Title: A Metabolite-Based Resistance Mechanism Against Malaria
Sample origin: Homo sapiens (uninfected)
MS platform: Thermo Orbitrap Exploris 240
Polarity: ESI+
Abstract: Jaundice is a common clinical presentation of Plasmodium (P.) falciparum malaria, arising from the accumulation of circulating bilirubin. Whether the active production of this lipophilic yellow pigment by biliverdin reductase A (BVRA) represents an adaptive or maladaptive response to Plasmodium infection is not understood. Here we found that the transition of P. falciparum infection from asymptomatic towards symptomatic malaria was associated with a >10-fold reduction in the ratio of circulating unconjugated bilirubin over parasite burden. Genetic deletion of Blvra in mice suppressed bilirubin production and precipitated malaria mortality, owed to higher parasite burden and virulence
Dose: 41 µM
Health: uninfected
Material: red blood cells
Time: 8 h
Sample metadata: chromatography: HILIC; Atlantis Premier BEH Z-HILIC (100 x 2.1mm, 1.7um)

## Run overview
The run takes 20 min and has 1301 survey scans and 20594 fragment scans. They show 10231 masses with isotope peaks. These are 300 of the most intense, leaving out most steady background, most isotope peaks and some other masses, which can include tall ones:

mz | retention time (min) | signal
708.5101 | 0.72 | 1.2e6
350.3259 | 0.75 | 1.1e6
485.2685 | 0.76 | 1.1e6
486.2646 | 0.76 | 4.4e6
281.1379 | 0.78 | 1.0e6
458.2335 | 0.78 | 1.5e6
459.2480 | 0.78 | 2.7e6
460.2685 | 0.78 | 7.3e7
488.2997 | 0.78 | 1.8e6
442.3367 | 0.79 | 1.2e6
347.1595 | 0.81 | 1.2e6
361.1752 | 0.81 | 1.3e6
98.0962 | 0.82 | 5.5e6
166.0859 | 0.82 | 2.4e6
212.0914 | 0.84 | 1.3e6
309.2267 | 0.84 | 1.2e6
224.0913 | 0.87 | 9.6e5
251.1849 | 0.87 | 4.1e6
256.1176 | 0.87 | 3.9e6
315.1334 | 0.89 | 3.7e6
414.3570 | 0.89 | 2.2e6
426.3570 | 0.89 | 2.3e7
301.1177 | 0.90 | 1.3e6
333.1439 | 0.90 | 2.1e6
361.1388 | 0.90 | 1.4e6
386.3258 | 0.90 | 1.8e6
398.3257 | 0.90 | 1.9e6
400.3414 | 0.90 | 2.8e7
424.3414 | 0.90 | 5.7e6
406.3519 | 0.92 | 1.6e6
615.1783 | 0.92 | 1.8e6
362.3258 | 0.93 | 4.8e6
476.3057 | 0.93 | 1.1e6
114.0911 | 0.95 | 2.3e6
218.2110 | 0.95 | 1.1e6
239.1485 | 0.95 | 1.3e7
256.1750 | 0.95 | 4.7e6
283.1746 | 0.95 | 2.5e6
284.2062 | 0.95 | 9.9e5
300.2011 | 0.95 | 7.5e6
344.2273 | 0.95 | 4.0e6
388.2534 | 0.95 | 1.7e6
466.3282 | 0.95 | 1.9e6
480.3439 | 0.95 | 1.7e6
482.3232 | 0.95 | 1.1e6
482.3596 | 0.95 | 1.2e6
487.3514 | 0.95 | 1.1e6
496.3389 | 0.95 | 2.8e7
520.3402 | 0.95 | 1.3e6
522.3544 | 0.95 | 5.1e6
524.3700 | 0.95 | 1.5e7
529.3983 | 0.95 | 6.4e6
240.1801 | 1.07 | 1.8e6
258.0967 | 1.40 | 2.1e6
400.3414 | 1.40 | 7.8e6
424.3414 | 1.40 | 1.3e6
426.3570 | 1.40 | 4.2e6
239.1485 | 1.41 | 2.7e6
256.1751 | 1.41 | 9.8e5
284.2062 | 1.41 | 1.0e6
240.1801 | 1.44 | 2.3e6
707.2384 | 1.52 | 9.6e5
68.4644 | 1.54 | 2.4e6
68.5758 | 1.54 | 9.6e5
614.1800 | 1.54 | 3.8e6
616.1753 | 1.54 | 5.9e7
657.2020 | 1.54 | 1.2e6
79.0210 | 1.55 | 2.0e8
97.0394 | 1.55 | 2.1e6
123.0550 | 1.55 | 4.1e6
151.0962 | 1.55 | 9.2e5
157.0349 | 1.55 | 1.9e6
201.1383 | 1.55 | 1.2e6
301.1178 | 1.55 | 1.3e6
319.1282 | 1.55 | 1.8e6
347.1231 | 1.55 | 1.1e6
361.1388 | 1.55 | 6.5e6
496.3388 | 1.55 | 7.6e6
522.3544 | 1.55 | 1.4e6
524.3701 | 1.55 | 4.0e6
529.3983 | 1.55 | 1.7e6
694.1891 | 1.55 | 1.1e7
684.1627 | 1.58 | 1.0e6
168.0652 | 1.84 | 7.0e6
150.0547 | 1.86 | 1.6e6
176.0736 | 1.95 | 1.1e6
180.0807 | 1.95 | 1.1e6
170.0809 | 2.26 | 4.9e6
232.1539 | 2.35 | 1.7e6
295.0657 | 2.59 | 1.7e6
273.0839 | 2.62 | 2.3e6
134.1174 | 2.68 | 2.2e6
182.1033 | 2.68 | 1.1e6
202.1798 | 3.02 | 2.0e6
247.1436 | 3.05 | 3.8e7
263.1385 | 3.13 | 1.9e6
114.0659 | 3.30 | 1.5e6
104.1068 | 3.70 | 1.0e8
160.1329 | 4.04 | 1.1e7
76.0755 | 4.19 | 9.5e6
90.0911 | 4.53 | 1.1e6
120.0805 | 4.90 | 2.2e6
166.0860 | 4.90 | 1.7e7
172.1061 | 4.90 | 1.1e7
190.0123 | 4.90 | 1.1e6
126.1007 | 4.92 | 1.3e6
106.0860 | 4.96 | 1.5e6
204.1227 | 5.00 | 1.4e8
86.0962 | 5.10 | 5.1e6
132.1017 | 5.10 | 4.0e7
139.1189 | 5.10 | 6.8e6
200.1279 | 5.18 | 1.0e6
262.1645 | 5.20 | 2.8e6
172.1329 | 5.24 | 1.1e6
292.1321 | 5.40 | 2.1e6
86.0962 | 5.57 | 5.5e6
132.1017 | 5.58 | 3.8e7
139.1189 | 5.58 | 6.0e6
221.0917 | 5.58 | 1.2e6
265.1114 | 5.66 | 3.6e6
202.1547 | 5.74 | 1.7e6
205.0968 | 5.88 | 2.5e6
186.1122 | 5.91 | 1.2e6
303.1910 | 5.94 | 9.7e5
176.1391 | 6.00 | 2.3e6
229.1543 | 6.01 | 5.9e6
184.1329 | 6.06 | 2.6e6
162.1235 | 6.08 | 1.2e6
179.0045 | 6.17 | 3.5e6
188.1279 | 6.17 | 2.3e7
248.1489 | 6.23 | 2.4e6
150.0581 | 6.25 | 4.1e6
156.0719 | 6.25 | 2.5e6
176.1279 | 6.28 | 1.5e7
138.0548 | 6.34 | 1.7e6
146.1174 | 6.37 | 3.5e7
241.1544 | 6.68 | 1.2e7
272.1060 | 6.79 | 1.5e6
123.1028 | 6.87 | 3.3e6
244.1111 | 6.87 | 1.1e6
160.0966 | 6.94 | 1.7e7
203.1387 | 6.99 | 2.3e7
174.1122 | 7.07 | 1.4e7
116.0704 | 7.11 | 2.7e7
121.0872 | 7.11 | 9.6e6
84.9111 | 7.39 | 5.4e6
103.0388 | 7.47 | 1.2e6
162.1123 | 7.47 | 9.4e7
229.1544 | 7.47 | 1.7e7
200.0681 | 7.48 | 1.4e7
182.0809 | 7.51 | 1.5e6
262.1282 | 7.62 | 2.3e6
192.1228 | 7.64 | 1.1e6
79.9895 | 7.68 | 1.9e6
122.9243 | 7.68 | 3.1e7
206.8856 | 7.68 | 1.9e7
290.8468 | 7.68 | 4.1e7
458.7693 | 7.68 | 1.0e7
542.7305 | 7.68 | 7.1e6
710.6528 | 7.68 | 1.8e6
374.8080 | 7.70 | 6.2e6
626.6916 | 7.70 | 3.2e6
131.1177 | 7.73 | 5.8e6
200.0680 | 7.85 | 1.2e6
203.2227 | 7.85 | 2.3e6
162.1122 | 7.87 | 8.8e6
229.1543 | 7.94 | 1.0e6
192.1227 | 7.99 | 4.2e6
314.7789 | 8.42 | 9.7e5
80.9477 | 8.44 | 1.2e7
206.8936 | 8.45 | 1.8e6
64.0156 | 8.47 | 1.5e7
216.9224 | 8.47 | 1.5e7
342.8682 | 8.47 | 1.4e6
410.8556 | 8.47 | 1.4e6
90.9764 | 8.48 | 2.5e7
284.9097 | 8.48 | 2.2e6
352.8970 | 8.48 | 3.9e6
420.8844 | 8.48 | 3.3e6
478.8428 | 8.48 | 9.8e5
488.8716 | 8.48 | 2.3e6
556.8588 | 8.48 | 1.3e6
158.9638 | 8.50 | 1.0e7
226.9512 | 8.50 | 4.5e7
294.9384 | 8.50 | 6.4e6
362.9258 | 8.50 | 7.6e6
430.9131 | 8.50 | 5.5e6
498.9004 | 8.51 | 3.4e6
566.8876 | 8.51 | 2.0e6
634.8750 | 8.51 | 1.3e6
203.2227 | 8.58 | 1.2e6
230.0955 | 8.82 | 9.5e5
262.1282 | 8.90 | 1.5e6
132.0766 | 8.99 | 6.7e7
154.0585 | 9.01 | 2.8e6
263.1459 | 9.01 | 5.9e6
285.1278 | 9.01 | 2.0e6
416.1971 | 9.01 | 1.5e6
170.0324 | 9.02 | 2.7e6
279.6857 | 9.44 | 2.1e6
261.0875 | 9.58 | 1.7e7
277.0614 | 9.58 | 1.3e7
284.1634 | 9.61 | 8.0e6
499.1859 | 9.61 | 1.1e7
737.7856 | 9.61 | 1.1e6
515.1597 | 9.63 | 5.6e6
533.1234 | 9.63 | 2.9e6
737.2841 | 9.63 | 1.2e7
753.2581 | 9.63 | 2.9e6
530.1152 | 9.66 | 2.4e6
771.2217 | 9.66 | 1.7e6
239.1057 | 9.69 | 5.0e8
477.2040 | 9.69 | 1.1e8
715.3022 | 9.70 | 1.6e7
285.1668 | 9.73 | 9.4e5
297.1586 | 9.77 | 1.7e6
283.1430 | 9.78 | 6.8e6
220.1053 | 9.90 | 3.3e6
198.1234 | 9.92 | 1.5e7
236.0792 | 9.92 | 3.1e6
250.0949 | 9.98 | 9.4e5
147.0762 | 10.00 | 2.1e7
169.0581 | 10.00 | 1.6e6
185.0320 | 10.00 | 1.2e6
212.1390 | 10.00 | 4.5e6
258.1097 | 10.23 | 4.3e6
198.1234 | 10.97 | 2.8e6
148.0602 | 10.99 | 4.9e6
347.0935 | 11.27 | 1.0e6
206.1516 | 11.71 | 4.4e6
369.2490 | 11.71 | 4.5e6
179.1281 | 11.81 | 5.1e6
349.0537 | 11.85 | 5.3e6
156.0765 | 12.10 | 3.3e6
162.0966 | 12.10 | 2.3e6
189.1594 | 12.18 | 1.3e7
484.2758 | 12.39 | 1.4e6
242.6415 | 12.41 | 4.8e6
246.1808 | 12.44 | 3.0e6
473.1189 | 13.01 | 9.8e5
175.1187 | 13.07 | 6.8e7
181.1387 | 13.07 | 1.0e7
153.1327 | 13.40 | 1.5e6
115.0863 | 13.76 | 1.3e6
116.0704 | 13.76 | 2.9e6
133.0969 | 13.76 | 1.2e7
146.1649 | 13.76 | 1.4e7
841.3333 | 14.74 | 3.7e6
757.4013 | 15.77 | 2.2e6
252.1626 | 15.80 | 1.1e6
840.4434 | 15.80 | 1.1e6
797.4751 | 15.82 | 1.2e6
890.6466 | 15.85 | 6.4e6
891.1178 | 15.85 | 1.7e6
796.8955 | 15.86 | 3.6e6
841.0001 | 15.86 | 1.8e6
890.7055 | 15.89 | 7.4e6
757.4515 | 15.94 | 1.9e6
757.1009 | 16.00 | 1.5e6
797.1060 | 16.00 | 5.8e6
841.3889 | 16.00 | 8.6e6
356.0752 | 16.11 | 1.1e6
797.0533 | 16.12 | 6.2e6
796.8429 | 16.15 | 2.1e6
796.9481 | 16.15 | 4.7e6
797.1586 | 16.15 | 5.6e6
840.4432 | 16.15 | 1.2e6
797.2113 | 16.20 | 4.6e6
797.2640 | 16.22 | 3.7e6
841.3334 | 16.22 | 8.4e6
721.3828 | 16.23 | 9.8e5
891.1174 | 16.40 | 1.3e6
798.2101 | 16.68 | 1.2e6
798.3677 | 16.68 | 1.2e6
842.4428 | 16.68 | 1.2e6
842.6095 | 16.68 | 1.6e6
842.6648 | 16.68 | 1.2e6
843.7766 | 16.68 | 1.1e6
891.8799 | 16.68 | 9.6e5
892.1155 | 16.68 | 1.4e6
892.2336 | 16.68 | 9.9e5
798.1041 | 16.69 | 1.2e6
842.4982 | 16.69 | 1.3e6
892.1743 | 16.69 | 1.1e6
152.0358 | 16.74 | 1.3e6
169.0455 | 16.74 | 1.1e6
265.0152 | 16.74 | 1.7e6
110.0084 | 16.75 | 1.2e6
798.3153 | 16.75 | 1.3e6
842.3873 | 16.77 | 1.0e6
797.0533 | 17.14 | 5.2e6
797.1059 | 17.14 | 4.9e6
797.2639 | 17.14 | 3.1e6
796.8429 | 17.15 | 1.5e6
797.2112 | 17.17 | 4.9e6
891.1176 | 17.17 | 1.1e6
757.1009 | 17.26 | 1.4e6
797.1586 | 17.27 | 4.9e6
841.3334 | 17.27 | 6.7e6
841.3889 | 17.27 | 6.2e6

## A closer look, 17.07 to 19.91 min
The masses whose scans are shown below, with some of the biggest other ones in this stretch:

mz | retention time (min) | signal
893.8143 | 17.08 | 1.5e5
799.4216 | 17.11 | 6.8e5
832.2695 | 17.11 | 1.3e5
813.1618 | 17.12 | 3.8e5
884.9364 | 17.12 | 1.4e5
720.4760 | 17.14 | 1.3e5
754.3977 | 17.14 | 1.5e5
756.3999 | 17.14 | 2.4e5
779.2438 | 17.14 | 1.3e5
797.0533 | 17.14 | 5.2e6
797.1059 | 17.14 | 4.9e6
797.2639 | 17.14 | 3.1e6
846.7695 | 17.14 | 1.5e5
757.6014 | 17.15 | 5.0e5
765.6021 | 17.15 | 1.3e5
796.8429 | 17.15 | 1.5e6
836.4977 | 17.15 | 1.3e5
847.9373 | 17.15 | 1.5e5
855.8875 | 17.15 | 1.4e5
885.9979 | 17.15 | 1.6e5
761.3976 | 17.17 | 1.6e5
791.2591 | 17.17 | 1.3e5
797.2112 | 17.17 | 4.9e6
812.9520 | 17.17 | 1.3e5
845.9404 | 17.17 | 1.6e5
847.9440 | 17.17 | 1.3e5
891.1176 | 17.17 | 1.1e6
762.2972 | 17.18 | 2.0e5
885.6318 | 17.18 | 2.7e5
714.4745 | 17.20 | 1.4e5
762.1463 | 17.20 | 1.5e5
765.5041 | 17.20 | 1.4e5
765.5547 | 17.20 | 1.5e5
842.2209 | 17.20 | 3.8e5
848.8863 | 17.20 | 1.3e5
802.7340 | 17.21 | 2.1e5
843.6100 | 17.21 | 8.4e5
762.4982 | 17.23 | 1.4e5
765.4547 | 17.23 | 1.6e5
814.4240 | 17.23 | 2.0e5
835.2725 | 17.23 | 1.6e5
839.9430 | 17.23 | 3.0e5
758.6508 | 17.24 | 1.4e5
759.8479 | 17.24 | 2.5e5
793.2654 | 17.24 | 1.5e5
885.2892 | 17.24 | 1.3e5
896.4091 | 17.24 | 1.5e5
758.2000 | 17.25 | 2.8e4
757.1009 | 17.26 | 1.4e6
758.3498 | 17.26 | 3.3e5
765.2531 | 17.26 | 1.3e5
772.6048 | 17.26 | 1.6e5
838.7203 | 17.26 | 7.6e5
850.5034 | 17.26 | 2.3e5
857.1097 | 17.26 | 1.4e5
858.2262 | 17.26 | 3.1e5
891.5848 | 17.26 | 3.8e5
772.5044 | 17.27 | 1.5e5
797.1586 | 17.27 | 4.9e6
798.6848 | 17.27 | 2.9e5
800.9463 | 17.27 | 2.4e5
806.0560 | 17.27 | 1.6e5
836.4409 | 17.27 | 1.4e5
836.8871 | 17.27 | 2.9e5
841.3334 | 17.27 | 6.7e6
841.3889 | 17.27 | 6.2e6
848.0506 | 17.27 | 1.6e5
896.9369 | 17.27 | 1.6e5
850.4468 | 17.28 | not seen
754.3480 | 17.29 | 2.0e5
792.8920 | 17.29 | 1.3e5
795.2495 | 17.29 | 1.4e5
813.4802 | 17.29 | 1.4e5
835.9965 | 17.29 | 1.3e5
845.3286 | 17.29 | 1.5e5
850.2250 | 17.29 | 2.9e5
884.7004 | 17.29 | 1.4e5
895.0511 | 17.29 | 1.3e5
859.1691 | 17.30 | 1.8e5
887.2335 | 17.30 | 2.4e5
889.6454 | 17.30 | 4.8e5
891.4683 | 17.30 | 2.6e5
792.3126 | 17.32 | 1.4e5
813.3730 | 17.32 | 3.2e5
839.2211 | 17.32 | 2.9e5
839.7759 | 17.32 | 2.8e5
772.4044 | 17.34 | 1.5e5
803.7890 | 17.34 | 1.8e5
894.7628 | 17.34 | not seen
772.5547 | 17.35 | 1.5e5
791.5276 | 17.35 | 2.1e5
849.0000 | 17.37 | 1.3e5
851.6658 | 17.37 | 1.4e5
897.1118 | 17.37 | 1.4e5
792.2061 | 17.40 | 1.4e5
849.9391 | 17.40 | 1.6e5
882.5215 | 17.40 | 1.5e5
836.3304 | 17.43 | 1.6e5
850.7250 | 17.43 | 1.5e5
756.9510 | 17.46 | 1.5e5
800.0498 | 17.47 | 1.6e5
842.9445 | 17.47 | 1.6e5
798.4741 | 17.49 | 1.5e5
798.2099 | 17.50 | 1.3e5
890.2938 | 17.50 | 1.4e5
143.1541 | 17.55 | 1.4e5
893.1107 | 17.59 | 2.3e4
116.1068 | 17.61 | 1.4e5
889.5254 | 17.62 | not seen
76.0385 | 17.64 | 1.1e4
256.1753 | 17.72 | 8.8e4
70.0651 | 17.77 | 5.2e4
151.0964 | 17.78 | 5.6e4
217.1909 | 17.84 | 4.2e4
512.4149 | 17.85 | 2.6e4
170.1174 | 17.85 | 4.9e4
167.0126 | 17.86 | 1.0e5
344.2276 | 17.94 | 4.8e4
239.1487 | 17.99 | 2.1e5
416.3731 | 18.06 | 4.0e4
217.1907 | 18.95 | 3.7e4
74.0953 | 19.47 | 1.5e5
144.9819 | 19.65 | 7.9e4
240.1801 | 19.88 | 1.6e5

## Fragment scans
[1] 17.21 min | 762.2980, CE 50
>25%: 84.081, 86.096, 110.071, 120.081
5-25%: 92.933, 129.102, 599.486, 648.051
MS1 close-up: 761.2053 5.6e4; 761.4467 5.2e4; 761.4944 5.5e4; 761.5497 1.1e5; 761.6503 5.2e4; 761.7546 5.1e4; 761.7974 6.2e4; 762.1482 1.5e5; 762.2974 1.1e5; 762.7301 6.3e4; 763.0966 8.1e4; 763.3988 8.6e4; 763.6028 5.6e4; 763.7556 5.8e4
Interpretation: Small ions: 129.102 C6H13N2O+, 120.081 C8H10N+, 110.071 C5H8N3+, 86.096 C5H12N+, 84.081 C5H10N+. Often a marker: 120.081 (phenylalanine immonium), 110.071 (histidine immonium), 86.096 (leucine or isoleucine immonium); isomers are possible. The spectrum may be mixed.

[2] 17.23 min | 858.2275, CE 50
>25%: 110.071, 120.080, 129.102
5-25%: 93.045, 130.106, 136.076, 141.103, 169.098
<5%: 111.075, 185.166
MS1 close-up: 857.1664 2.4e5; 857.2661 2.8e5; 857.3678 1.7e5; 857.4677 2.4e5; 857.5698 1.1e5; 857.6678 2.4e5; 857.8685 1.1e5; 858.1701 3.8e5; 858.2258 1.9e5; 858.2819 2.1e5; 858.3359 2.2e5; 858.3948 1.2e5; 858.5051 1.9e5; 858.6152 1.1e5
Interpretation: Small ions: 136.076 C8H10NO+, 129.102 C6H13N2O+, 120.080 C8H10N+, 110.071 C5H8N3+, 93.045 C5H5N2+. Often a marker: 120.080 (phenylalanine immonium), 110.071 (histidine immonium); isomers are possible. The spectrum may be mixed.

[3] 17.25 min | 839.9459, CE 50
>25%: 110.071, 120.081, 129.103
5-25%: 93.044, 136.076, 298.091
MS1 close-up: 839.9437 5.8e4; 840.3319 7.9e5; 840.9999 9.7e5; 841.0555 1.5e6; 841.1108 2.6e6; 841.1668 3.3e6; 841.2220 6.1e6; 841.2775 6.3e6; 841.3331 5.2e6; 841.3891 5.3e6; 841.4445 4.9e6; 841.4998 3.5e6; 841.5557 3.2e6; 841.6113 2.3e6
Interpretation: Small ions: 129.103 C6H13N2O+, 120.081 C8H10N+, 110.071 C5H8N3+, 93.044 C5H5N2+. Often a marker: 120.081 (phenylalanine immonium), 110.071 (histidine immonium); isomers are possible. The spectrum may be mixed.

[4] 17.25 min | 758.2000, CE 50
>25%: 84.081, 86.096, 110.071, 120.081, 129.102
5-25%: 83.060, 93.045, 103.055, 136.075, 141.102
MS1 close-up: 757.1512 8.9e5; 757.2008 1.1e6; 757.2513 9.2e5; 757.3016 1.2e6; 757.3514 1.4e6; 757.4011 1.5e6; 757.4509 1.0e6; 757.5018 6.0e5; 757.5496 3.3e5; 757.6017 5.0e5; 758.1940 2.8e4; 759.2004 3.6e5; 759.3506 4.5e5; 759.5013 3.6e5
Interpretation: Small ions: 141.102 C7H13N2O+, 136.075 C8H10NO+, 129.102 C6H13N2O+, 120.081 C8H10N+, 110.071 C5H8N3+, 93.045 C5H5N2+, 86.096 C5H12N+, 84.081 C5H10N+, 83.060 C4H7N2+. Often a marker: 120.081 (phenylalanine immonium), 110.071 (histidine immonium), 86.096 (leucine or isoleucine immonium); isomers are possible. The spectrum may be mixed.

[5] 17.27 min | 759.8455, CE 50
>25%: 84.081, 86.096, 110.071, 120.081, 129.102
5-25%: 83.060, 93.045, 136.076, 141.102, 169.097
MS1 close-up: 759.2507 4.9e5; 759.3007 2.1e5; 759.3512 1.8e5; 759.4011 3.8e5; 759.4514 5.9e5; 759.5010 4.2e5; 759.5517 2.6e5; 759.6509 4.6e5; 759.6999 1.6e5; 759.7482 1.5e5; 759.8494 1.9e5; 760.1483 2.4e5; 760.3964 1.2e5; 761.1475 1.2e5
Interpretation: Small ions: 169.097 C8H13N2O2+, 141.102 C7H13N2O+, 136.076 C8H10NO+, 129.102 C6H13N2O+, 120.081 C8H10N+, 110.071 C5H8N3+, 93.045 C5H5N2+, 86.096 C5H12N+, 84.081 C5H10N+, 83.060 C4H7N2+. Often a marker: 120.081 (phenylalanine immonium), 110.071 (histidine immonium), 86.096 (leucine or isoleucine immonium); isomers are possible. The spectrum may be mixed.

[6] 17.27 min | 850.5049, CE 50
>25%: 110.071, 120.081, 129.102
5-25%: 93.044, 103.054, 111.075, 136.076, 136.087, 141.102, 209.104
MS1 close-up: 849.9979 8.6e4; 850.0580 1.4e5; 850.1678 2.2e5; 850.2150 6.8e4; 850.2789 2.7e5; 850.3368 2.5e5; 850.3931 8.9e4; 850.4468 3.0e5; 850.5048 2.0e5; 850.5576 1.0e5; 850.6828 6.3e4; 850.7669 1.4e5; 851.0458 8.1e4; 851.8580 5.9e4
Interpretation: Small ions: 141.102 C7H13N2O+, 136.076 C8H10NO+, 129.102 C6H13N2O+, 120.081 C8H10N+, 110.071 C5H8N3+, 103.054 C8H7+, 93.044 C5H5N2+. Often a marker: 120.081 (phenylalanine immonium), 110.071 (histidine immonium); isomers are possible. The spectrum may be mixed.

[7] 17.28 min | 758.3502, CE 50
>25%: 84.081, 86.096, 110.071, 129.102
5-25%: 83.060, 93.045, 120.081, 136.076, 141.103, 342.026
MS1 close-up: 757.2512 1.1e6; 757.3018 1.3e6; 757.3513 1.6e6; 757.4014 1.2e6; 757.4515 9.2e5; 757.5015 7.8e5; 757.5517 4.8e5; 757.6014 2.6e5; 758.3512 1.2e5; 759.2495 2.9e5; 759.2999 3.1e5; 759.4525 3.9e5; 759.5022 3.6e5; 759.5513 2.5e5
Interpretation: Small ions: 129.102 C6H13N2O+, 120.081 C8H10N+, 110.071 C5H8N3+, 93.045 C5H5N2+, 86.096 C5H12N+, 84.081 C5H10N+, 83.060 C4H7N2+. Often a marker: 120.081 (phenylalanine immonium), 110.071 (histidine immonium), 86.096 (leucine or isoleucine immonium); isomers are possible. The spectrum may be mixed.

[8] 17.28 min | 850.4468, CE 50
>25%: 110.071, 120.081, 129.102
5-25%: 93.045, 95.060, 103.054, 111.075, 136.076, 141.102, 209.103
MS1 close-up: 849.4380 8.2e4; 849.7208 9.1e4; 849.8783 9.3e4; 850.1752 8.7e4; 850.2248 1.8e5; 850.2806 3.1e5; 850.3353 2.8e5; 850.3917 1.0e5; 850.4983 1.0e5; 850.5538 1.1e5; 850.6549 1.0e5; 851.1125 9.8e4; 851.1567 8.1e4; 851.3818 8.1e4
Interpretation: Small ions: 141.102 C7H13N2O+, 136.076 C8H10NO+, 129.102 C6H13N2O+, 120.081 C8H10N+, 110.071 C5H8N3+, 103.054 C8H7+, 95.060 C5H7N2+, 93.045 C5H5N2+. Often a marker: 120.081 (phenylalanine immonium), 110.071 (histidine immonium); isomers are possible.

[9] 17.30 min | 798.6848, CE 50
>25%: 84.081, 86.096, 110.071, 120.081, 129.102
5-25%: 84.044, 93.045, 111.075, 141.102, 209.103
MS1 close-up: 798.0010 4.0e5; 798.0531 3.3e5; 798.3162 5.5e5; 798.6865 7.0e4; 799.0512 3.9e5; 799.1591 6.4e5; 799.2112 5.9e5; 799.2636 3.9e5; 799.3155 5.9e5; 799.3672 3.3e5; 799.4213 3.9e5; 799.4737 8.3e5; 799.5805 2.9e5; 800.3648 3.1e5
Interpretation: Small ions: 141.102 C7H13N2O+, 129.102 C6H13N2O+, 120.081 C8H10N+, 110.071 C5H8N3+, 93.045 C5H5N2+, 86.096 C5H12N+, 84.081 C5H10N+, 84.044 C4H6NO+. Often a marker: 120.081 (phenylalanine immonium), 110.071 (histidine immonium), 86.096 (leucine or isoleucine immonium); isomers are possible. The spectrum may be mixed.

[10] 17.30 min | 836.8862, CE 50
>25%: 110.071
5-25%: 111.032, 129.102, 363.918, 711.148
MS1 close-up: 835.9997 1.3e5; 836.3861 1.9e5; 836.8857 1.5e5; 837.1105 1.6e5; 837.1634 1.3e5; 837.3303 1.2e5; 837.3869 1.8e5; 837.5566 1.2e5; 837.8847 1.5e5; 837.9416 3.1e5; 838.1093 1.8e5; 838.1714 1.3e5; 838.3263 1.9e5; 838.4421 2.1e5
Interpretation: Small ions: 129.102 C6H13N2O+, 110.071 C5H8N3+. Often a marker: 110.071 (histidine immonium); isomers are possible. The spectrum may be mixed.

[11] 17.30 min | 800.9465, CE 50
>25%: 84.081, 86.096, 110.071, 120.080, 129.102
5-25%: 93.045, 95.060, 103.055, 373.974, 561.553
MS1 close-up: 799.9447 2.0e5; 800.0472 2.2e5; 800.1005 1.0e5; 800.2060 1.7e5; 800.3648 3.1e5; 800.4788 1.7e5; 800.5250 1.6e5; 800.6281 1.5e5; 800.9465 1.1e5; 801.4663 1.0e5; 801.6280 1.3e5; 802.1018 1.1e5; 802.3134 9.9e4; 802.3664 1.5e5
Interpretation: Small ions: 129.102 C6H13N2O+, 120.080 C8H10N+, 110.071 C5H8N3+, 95.060 C5H7N2+, 93.045 C5H5N2+, 86.096 C5H12N+, 84.081 C5H10N+. Often a marker: 120.080 (phenylalanine immonium), 110.071 (histidine immonium), 86.096 (leucine or isoleucine immonium); isomers are possible. The spectrum may be mixed.

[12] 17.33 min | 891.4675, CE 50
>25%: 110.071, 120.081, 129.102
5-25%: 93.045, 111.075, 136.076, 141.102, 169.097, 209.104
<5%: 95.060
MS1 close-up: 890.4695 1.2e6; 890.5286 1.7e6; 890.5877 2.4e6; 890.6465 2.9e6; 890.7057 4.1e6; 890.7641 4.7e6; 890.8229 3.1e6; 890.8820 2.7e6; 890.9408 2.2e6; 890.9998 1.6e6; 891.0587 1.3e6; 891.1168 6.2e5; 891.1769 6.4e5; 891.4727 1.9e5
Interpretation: Small ions: 169.097 C8H13N2O2+, 141.102 C7H13N2O+, 136.076 C8H10NO+, 129.102 C6H13N2O+, 120.081 C8H10N+, 110.071 C5H8N3+, 93.045 C5H5N2+. Often a marker: 120.081 (phenylalanine immonium), 110.071 (histidine immonium); isomers are possible. The spectrum may be mixed.

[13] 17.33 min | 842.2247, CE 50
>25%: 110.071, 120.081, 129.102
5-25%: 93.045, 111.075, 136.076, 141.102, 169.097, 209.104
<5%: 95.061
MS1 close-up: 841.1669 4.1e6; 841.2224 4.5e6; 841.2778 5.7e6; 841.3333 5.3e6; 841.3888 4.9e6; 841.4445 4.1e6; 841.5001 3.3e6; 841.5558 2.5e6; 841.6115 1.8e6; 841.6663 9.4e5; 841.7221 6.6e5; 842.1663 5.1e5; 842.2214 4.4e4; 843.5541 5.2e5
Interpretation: Small ions: 169.097 C8H13N2O2+, 141.102 C7H13N2O+, 136.076 C8H10NO+, 129.102 C6H13N2O+, 120.081 C8H10N+, 110.071 C5H8N3+, 93.045 C5H5N2+. Often a marker: 120.081 (phenylalanine immonium), 110.071 (histidine immonium); isomers are possible. The spectrum may be mixed.

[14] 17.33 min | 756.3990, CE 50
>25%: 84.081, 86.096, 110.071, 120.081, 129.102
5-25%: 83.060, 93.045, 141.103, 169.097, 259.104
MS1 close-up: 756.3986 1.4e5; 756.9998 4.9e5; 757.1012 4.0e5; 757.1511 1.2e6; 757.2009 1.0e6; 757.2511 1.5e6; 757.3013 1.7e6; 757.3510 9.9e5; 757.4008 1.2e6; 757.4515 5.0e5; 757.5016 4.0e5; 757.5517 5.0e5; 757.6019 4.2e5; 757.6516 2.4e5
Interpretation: Small ions: 169.097 C8H13N2O2+, 129.102 C6H13N2O+, 120.081 C8H10N+, 110.071 C5H8N3+, 93.045 C5H5N2+, 86.096 C5H12N+, 84.081 C5H10N+, 83.060 C4H7N2+. Often a marker: 120.081 (phenylalanine immonium), 110.071 (histidine immonium), 86.096 (leucine or isoleucine immonium); isomers are possible. The spectrum may be mixed.

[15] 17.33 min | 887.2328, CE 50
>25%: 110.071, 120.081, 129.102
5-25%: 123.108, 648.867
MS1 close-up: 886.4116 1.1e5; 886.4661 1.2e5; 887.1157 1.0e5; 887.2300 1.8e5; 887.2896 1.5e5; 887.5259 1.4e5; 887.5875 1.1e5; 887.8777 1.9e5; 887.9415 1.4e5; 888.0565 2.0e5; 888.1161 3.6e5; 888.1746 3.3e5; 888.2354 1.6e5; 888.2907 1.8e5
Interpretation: Small ions: 129.102 C6H13N2O+, 120.081 C8H10N+, 110.071 C5H8N3+. Often a marker: 120.081 (phenylalanine immonium), 110.071 (histidine immonium); isomers are possible. The spectrum may be mixed.

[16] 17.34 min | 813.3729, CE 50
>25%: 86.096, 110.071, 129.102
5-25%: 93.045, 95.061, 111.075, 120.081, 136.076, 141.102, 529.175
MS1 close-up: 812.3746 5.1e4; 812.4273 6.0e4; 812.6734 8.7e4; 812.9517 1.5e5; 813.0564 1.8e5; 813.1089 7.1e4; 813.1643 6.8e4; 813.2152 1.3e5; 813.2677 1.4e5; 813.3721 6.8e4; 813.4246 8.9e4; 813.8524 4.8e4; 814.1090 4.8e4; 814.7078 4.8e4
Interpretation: Small ions: 141.102 C7H13N2O+, 136.076 C8H10NO+, 129.102 C6H13N2O+, 120.081 C8H10N+, 110.071 C5H8N3+, 93.045 C5H5N2+, 86.096 C5H12N+. Often a marker: 120.081 (phenylalanine immonium), 110.071 (histidine immonium), 86.096 (leucine or isoleucine immonium); isomers are possible. The spectrum may be mixed.

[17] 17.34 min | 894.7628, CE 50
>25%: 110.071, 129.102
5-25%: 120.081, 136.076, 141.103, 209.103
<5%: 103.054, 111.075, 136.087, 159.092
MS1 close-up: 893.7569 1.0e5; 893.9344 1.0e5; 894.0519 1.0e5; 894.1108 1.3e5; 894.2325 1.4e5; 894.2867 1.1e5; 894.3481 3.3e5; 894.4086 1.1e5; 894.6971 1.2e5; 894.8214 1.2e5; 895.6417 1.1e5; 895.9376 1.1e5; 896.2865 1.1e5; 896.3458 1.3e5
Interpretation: Small ions: 136.076 C8H10NO+, 129.102 C6H13N2O+, 120.081 C8H10N+, 110.071 C5H8N3+. Often a marker: 120.081 (phenylalanine immonium), 110.071 (histidine immonium); isomers are possible.

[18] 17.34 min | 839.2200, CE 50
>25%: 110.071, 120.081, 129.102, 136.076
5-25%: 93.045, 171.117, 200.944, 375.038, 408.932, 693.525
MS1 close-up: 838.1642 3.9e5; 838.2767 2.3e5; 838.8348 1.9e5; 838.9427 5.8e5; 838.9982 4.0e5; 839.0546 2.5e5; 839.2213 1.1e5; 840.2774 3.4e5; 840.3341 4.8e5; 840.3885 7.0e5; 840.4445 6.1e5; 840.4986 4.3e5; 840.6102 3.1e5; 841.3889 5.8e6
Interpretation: Small ions: 171.117 C13H15+, 136.076 C8H10NO+, 129.102 C6H13N2O+, 120.081 C8H10N+, 110.071 C5H8N3+, 93.045 C5H5N2+. Often a marker: 136.076 (tyrosine immonium), 120.081 (phenylalanine immonium), 110.071 (histidine immonium); isomers are possible. The spectrum may be mixed.

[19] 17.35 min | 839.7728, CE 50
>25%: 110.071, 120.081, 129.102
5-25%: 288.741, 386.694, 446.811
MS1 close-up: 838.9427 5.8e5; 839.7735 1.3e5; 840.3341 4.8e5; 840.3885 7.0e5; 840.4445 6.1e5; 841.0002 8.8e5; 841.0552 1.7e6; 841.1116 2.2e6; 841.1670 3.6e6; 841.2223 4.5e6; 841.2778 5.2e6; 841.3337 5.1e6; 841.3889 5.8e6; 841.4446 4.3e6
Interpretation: Small ions: 129.102 C6H13N2O+, 110.071 C5H8N3+. Often a marker: 110.071 (histidine immonium); isomers are possible. The spectrum may be mixed.

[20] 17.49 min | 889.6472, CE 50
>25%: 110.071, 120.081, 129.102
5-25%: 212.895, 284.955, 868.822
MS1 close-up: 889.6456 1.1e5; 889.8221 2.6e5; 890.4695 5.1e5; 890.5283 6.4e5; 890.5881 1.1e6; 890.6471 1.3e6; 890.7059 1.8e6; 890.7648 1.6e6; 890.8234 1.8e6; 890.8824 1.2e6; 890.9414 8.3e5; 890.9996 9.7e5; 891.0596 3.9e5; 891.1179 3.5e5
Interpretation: Small ions: 129.102 C6H13N2O+, 110.071 C5H8N3+. Often a marker: 110.071 (histidine immonium); isomers are possible. The spectrum may be mixed.

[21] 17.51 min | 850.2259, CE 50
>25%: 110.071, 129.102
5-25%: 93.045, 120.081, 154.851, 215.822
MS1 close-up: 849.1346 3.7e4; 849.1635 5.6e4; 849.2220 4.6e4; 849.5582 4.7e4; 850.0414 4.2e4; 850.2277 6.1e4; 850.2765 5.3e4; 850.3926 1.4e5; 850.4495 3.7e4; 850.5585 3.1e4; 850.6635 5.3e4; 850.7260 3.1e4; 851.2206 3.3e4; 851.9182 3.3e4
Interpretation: Small ions: 129.102 C6H13N2O+, 120.081 C8H10N+, 110.071 C5H8N3+, 93.045 C5H5N2+. Often a marker: 120.081 (phenylalanine immonium), 110.071 (histidine immonium); isomers are possible. The spectrum may be mixed.

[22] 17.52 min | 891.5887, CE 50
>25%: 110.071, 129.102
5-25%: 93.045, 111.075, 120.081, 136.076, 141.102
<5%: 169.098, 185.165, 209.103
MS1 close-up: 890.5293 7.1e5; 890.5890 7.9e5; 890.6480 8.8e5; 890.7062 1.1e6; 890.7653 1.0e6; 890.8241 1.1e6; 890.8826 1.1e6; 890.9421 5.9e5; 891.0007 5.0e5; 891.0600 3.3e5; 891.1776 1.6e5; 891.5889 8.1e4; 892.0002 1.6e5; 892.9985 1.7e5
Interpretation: Small ions: 141.102 C7H13N2O+, 136.076 C8H10NO+, 129.102 C6H13N2O+, 120.081 C8H10N+, 110.071 C5H8N3+, 93.045 C5H5N2+. Often a marker: 120.081 (phenylalanine immonium), 110.071 (histidine immonium); isomers are possible. The spectrum may be mixed.

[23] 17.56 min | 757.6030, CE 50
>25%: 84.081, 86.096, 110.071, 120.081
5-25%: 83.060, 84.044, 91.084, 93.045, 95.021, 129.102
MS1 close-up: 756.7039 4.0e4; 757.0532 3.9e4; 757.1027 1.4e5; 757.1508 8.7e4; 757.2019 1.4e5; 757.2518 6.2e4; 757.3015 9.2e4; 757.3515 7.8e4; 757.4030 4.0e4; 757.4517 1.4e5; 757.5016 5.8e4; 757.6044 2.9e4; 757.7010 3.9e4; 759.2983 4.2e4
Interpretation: Small ions: 129.102 C6H13N2O+, 120.081 C8H10N+, 110.071 C5H8N3+, 93.045 C5H5N2+, 86.096 C5H12N+, 84.081 C5H10N+, 84.044 C4H6NO+, 83.060 C4H7N2+. Often a marker: 120.081 (phenylalanine immonium), 110.071 (histidine immonium), 86.096 (leucine or isoleucine immonium); isomers are possible. The spectrum may be mixed.

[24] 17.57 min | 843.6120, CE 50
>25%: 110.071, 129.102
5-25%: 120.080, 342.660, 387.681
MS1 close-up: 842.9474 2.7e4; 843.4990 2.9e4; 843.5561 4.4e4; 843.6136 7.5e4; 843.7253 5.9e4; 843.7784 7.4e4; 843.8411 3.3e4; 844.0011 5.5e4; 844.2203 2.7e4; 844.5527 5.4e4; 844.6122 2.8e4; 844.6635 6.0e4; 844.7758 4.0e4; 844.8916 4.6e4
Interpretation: Small ions: 129.102 C6H13N2O+, 120.080 C8H10N+, 110.071 C5H8N3+. Often a marker: 120.080 (phenylalanine immonium), 110.071 (histidine immonium); isomers are possible. The spectrum may be mixed.

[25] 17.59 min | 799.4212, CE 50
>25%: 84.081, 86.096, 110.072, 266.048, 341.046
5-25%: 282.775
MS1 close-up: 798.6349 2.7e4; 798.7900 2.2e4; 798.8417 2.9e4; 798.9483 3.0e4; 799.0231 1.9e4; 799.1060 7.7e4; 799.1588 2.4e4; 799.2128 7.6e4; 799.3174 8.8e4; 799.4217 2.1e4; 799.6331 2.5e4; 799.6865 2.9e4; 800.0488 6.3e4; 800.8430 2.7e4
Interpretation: Small ions: 110.072 C5H8N3+, 86.096 C5H12N+, 84.081 C5H10N+. Often a marker: 110.072 (histidine immonium), 86.096 (leucine or isoleucine immonium), 84.081 (lysine or pipecolate immonium); isomers are possible. The spectrum may be mixed.

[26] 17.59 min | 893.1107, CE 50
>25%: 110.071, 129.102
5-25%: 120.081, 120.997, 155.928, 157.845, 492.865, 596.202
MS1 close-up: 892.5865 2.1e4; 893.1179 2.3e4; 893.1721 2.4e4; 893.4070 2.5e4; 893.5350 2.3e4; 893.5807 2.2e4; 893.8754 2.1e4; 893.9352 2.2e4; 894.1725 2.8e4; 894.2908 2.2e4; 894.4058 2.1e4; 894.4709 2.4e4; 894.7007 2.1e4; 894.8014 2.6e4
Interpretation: Small ions: 129.102 C6H13N2O+, 120.081 C8H10N+, 110.071 C5H8N3+. Often a marker: 120.081 (phenylalanine immonium), 110.071 (histidine immonium); isomers are possible. The spectrum may be mixed.

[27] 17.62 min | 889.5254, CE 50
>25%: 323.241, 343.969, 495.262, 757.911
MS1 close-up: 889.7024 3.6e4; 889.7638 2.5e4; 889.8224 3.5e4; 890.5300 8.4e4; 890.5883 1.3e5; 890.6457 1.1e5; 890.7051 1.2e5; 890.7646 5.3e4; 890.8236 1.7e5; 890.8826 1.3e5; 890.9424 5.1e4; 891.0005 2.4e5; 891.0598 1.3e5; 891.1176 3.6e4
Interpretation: Ion formula probably C46H69N10O8+. A better scan would help confirm this. Much of the strong signal is not assigned to this ion.

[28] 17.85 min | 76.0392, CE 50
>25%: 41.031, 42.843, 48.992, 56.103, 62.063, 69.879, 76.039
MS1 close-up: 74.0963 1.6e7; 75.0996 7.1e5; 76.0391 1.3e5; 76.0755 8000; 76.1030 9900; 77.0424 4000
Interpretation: Ion formula probably C2H6NO2+. Much of the strong signal is not assigned to this ion.

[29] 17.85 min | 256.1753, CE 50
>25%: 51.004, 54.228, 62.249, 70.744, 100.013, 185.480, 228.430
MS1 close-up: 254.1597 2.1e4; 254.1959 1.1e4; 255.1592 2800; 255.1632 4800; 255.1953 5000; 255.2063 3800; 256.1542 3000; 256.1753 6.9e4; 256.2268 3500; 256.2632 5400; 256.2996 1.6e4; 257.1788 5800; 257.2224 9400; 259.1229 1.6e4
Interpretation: Ion formula probably C10H26NO6+. Another ion of the same compound would help confirm this. Much of the strong signal is not assigned to this ion.

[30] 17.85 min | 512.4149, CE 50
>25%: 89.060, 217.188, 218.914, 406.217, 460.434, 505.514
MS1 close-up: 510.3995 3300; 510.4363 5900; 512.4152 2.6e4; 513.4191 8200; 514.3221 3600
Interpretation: Ion formula probably C26H58NO8+. A better scan would help confirm this. Much of the strong signal is not assigned to this ion.

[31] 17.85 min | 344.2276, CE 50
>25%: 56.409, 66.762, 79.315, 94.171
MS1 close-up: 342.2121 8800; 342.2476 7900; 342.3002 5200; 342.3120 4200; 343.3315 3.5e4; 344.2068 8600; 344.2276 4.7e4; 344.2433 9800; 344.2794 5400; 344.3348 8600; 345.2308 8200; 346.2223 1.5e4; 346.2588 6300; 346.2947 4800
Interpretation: Ion formula probably C14H34NO8+. A better scan would help confirm this. Much of the strong signal is not assigned to this ion.

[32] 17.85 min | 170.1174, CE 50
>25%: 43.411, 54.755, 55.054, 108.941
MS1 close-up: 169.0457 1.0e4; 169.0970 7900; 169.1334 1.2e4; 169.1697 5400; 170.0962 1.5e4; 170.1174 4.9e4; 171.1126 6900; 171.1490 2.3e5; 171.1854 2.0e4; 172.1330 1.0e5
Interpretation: Ion formula C9H16NO2+; adduct and structure open. A better scan would help confirm this. Much of the strong signal is not assigned to this ion.

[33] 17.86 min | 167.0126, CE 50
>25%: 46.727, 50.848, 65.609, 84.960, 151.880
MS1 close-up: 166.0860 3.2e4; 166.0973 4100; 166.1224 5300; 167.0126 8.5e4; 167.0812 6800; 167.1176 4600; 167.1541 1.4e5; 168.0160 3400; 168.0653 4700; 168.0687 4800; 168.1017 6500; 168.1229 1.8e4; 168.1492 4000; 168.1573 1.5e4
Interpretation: Reads as calcium adduct ion (CaC5H7N2O2+). A better scan would help confirm this. The spectrum may be mixed.

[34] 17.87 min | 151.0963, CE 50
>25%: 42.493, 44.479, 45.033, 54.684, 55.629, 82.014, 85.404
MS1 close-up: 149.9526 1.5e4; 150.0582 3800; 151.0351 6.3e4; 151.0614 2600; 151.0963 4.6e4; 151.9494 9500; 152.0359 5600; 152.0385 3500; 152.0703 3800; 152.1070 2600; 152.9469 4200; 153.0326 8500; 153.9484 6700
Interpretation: Ion C6H15O4+, likely [M+H]+ of C6H14O4; structure open. Much of the strong signal is not assigned to this ion. The spectrum may be mixed.

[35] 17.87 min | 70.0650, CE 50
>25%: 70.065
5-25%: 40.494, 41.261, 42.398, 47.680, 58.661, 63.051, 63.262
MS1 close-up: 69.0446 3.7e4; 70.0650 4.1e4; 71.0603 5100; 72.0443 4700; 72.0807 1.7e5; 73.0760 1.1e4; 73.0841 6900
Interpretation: Ion formula C4H8N+; adduct and structure open. Possibly formed in the source. Much of the strong signal is not assigned to this ion.

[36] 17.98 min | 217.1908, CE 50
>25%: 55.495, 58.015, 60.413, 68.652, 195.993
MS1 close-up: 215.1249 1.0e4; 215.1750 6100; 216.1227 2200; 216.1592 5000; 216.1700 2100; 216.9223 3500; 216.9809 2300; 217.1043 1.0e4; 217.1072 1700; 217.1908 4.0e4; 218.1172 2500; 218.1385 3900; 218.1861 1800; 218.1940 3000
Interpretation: Ion formula probably C11H25N2O2+. Another ion of the same compound would help confirm this. Much of the strong signal is not assigned to this ion.

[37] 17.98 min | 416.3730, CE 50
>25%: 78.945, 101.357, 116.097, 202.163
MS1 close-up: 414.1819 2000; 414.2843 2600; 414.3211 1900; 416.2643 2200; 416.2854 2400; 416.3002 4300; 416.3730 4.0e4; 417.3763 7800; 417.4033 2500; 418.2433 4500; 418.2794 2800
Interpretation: Ion formula probably C24H50NO4+. Much of the strong signal is not assigned to this ion.

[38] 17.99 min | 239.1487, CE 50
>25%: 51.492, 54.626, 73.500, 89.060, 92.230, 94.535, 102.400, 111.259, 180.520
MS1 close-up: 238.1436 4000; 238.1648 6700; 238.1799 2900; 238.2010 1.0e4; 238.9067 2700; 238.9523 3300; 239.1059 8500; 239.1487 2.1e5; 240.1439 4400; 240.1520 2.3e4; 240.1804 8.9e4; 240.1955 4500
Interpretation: Ion formula C10H23O6+; adduct and structure open. A better scan would help confirm this. Much of the strong signal is not assigned to this ion.

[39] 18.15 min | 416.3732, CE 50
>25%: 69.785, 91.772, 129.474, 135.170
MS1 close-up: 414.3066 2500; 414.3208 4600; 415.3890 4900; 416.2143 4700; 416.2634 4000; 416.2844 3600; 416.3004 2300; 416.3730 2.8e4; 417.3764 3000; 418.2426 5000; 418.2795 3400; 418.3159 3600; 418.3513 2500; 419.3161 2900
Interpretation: Ion formula probably C24H50NO4+. A better scan would help confirm this. Much of the strong signal is not assigned to this ion.

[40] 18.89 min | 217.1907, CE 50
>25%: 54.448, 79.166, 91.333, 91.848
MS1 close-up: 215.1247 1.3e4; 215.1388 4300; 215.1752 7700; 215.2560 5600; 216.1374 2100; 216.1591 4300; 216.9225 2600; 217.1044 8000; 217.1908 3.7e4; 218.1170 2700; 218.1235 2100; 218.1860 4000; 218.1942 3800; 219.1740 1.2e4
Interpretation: Ion formula C11H25N2O2+; adduct and structure open. Another ion of the same compound would help confirm this. Much of the strong signal is not assigned to this ion.

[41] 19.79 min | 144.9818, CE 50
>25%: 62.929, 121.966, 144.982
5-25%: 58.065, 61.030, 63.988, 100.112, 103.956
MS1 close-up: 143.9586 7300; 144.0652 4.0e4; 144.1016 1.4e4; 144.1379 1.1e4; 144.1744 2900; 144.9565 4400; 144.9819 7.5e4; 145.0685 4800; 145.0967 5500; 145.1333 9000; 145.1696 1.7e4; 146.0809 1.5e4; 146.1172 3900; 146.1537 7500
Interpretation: Reads as inorganic or metal-containing ion. A better scan would help confirm this.

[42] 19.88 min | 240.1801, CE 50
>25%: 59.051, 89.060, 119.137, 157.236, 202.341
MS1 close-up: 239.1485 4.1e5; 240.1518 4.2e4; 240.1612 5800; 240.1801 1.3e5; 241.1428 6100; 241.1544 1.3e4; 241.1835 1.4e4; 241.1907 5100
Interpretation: Ion formula probably C10H26NO5+. Much of the strong signal is not assigned to this ion.

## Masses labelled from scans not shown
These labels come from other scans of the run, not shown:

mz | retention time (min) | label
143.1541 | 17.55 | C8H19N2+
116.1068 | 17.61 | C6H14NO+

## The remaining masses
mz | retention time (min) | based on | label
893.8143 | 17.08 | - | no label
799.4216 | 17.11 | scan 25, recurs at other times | no label (perhaps background, or a peak's tail)
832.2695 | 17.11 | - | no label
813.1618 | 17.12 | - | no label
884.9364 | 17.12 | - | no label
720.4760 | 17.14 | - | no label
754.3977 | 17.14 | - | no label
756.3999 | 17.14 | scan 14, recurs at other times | no label (perhaps background, or a peak's tail)
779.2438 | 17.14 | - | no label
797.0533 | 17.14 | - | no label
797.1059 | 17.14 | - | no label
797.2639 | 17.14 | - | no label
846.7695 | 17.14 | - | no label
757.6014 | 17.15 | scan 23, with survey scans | probably an isotope peak of 757.1009
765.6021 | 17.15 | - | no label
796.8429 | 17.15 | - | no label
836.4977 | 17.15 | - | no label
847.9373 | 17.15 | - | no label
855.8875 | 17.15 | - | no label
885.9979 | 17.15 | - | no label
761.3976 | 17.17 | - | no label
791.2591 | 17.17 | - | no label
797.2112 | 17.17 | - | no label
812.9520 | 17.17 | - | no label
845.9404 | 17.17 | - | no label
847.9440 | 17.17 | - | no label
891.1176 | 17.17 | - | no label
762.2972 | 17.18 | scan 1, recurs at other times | no label (perhaps background, or a peak's tail)
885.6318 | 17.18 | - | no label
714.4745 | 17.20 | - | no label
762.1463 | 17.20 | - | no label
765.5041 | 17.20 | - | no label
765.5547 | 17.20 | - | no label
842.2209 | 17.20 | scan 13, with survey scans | probably an isotope peak of 841.2224
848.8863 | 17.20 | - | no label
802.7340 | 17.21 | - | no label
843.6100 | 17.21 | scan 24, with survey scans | probably an isotope peak of 841.6113
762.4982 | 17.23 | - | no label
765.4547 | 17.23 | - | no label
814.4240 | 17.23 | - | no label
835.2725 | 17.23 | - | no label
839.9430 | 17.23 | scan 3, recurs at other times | no label (perhaps background, or a peak's tail)
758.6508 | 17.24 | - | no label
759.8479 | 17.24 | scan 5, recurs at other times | no label (perhaps background, or a peak's tail)
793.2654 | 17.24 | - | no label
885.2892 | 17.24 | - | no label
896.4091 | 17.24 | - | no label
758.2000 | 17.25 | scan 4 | no label
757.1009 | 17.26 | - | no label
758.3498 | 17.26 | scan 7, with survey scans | probably an isotope peak of 757.3512
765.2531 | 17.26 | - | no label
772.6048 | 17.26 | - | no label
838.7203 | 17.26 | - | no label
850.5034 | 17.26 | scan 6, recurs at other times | no label (perhaps background, or a peak's tail)
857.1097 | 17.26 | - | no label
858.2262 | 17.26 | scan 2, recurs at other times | no label (perhaps background, or a peak's tail)
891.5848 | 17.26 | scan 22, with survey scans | probably an isotope peak of 889.5862
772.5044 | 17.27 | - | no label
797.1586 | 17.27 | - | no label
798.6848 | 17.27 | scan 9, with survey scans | probably an isotope peak of 797.6833
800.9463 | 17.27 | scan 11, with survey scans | probably an isotope peak of 799.9445
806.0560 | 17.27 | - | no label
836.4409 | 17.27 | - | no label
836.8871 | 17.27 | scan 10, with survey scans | probably an isotope peak of 836.3854
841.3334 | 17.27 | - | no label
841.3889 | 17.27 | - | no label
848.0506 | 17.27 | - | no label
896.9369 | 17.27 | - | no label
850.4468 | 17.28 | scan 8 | no label
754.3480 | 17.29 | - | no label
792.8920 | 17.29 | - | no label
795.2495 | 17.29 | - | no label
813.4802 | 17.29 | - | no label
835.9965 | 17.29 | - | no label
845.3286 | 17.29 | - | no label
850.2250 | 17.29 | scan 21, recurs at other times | no label (perhaps background, or a peak's tail)
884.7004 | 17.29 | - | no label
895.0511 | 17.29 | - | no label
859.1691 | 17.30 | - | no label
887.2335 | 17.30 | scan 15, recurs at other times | no label (perhaps background, or a peak's tail)
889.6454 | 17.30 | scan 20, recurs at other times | no label (perhaps background, or a peak's tail)
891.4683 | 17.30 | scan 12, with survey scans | probably an isotope peak of 890.4699
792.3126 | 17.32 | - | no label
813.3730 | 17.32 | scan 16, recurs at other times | no label (perhaps background, or a peak's tail)
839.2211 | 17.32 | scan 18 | no label
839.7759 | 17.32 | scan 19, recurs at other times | no label (perhaps background, or a peak's tail)
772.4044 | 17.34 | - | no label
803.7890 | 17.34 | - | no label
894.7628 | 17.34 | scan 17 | no label
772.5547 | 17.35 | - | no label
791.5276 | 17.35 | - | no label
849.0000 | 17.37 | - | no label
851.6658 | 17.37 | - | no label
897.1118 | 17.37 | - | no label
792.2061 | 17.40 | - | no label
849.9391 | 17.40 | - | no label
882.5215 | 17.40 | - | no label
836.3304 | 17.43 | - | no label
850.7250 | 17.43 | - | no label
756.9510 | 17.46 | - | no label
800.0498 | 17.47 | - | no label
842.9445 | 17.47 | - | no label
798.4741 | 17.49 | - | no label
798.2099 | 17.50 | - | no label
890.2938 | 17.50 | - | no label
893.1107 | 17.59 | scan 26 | no label
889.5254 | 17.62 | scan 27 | tentatively C46H69N10O8+ (the spectrum may be mixed) (not in the survey scan, so doubtful)
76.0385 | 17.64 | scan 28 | tentatively C2H6NO2+ (the spectrum may be mixed)
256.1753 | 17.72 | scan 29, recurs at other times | tentatively C10H26NO6+ (the spectrum may be mixed) (perhaps background, or a peak's tail)
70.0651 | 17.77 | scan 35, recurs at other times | probably C4H8N+ (the spectrum may be mixed) (perhaps background, or a peak's tail)
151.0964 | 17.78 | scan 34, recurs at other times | probably C6H14O4 [M+H]+ (the spectrum may be mixed) (perhaps background, or a peak's tail)
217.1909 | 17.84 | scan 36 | tentatively C11H25N2O2+ (the spectrum may be mixed)
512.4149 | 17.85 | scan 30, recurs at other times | tentatively C26H58NO8+ (the spectrum may be mixed) (perhaps background, or a peak's tail)
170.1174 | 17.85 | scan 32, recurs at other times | probably C9H16NO2+ (the spectrum may be mixed) (perhaps background, or a peak's tail)
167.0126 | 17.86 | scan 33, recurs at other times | probably a calcium adduct ion (perhaps background, or a peak's tail)
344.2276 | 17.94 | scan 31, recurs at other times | tentatively C14H34NO8+ (the spectrum may be mixed) (perhaps background, or a peak's tail)
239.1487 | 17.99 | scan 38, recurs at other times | probably C10H23O6+ (the spectrum may be mixed) (perhaps background, or a peak's tail)
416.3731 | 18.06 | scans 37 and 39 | tentatively C24H50NO4+ (the spectrum may be mixed)
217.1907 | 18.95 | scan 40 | probably C11H25N2O2+ (the spectrum may be mixed)
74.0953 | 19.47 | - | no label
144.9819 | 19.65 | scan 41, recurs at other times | probably an inorganic or metal-containing ion (perhaps background, or a peak's tail)
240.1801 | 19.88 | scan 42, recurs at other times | tentatively C10H26NO5+ (the spectrum may be mixed) (perhaps background, or a peak's tail)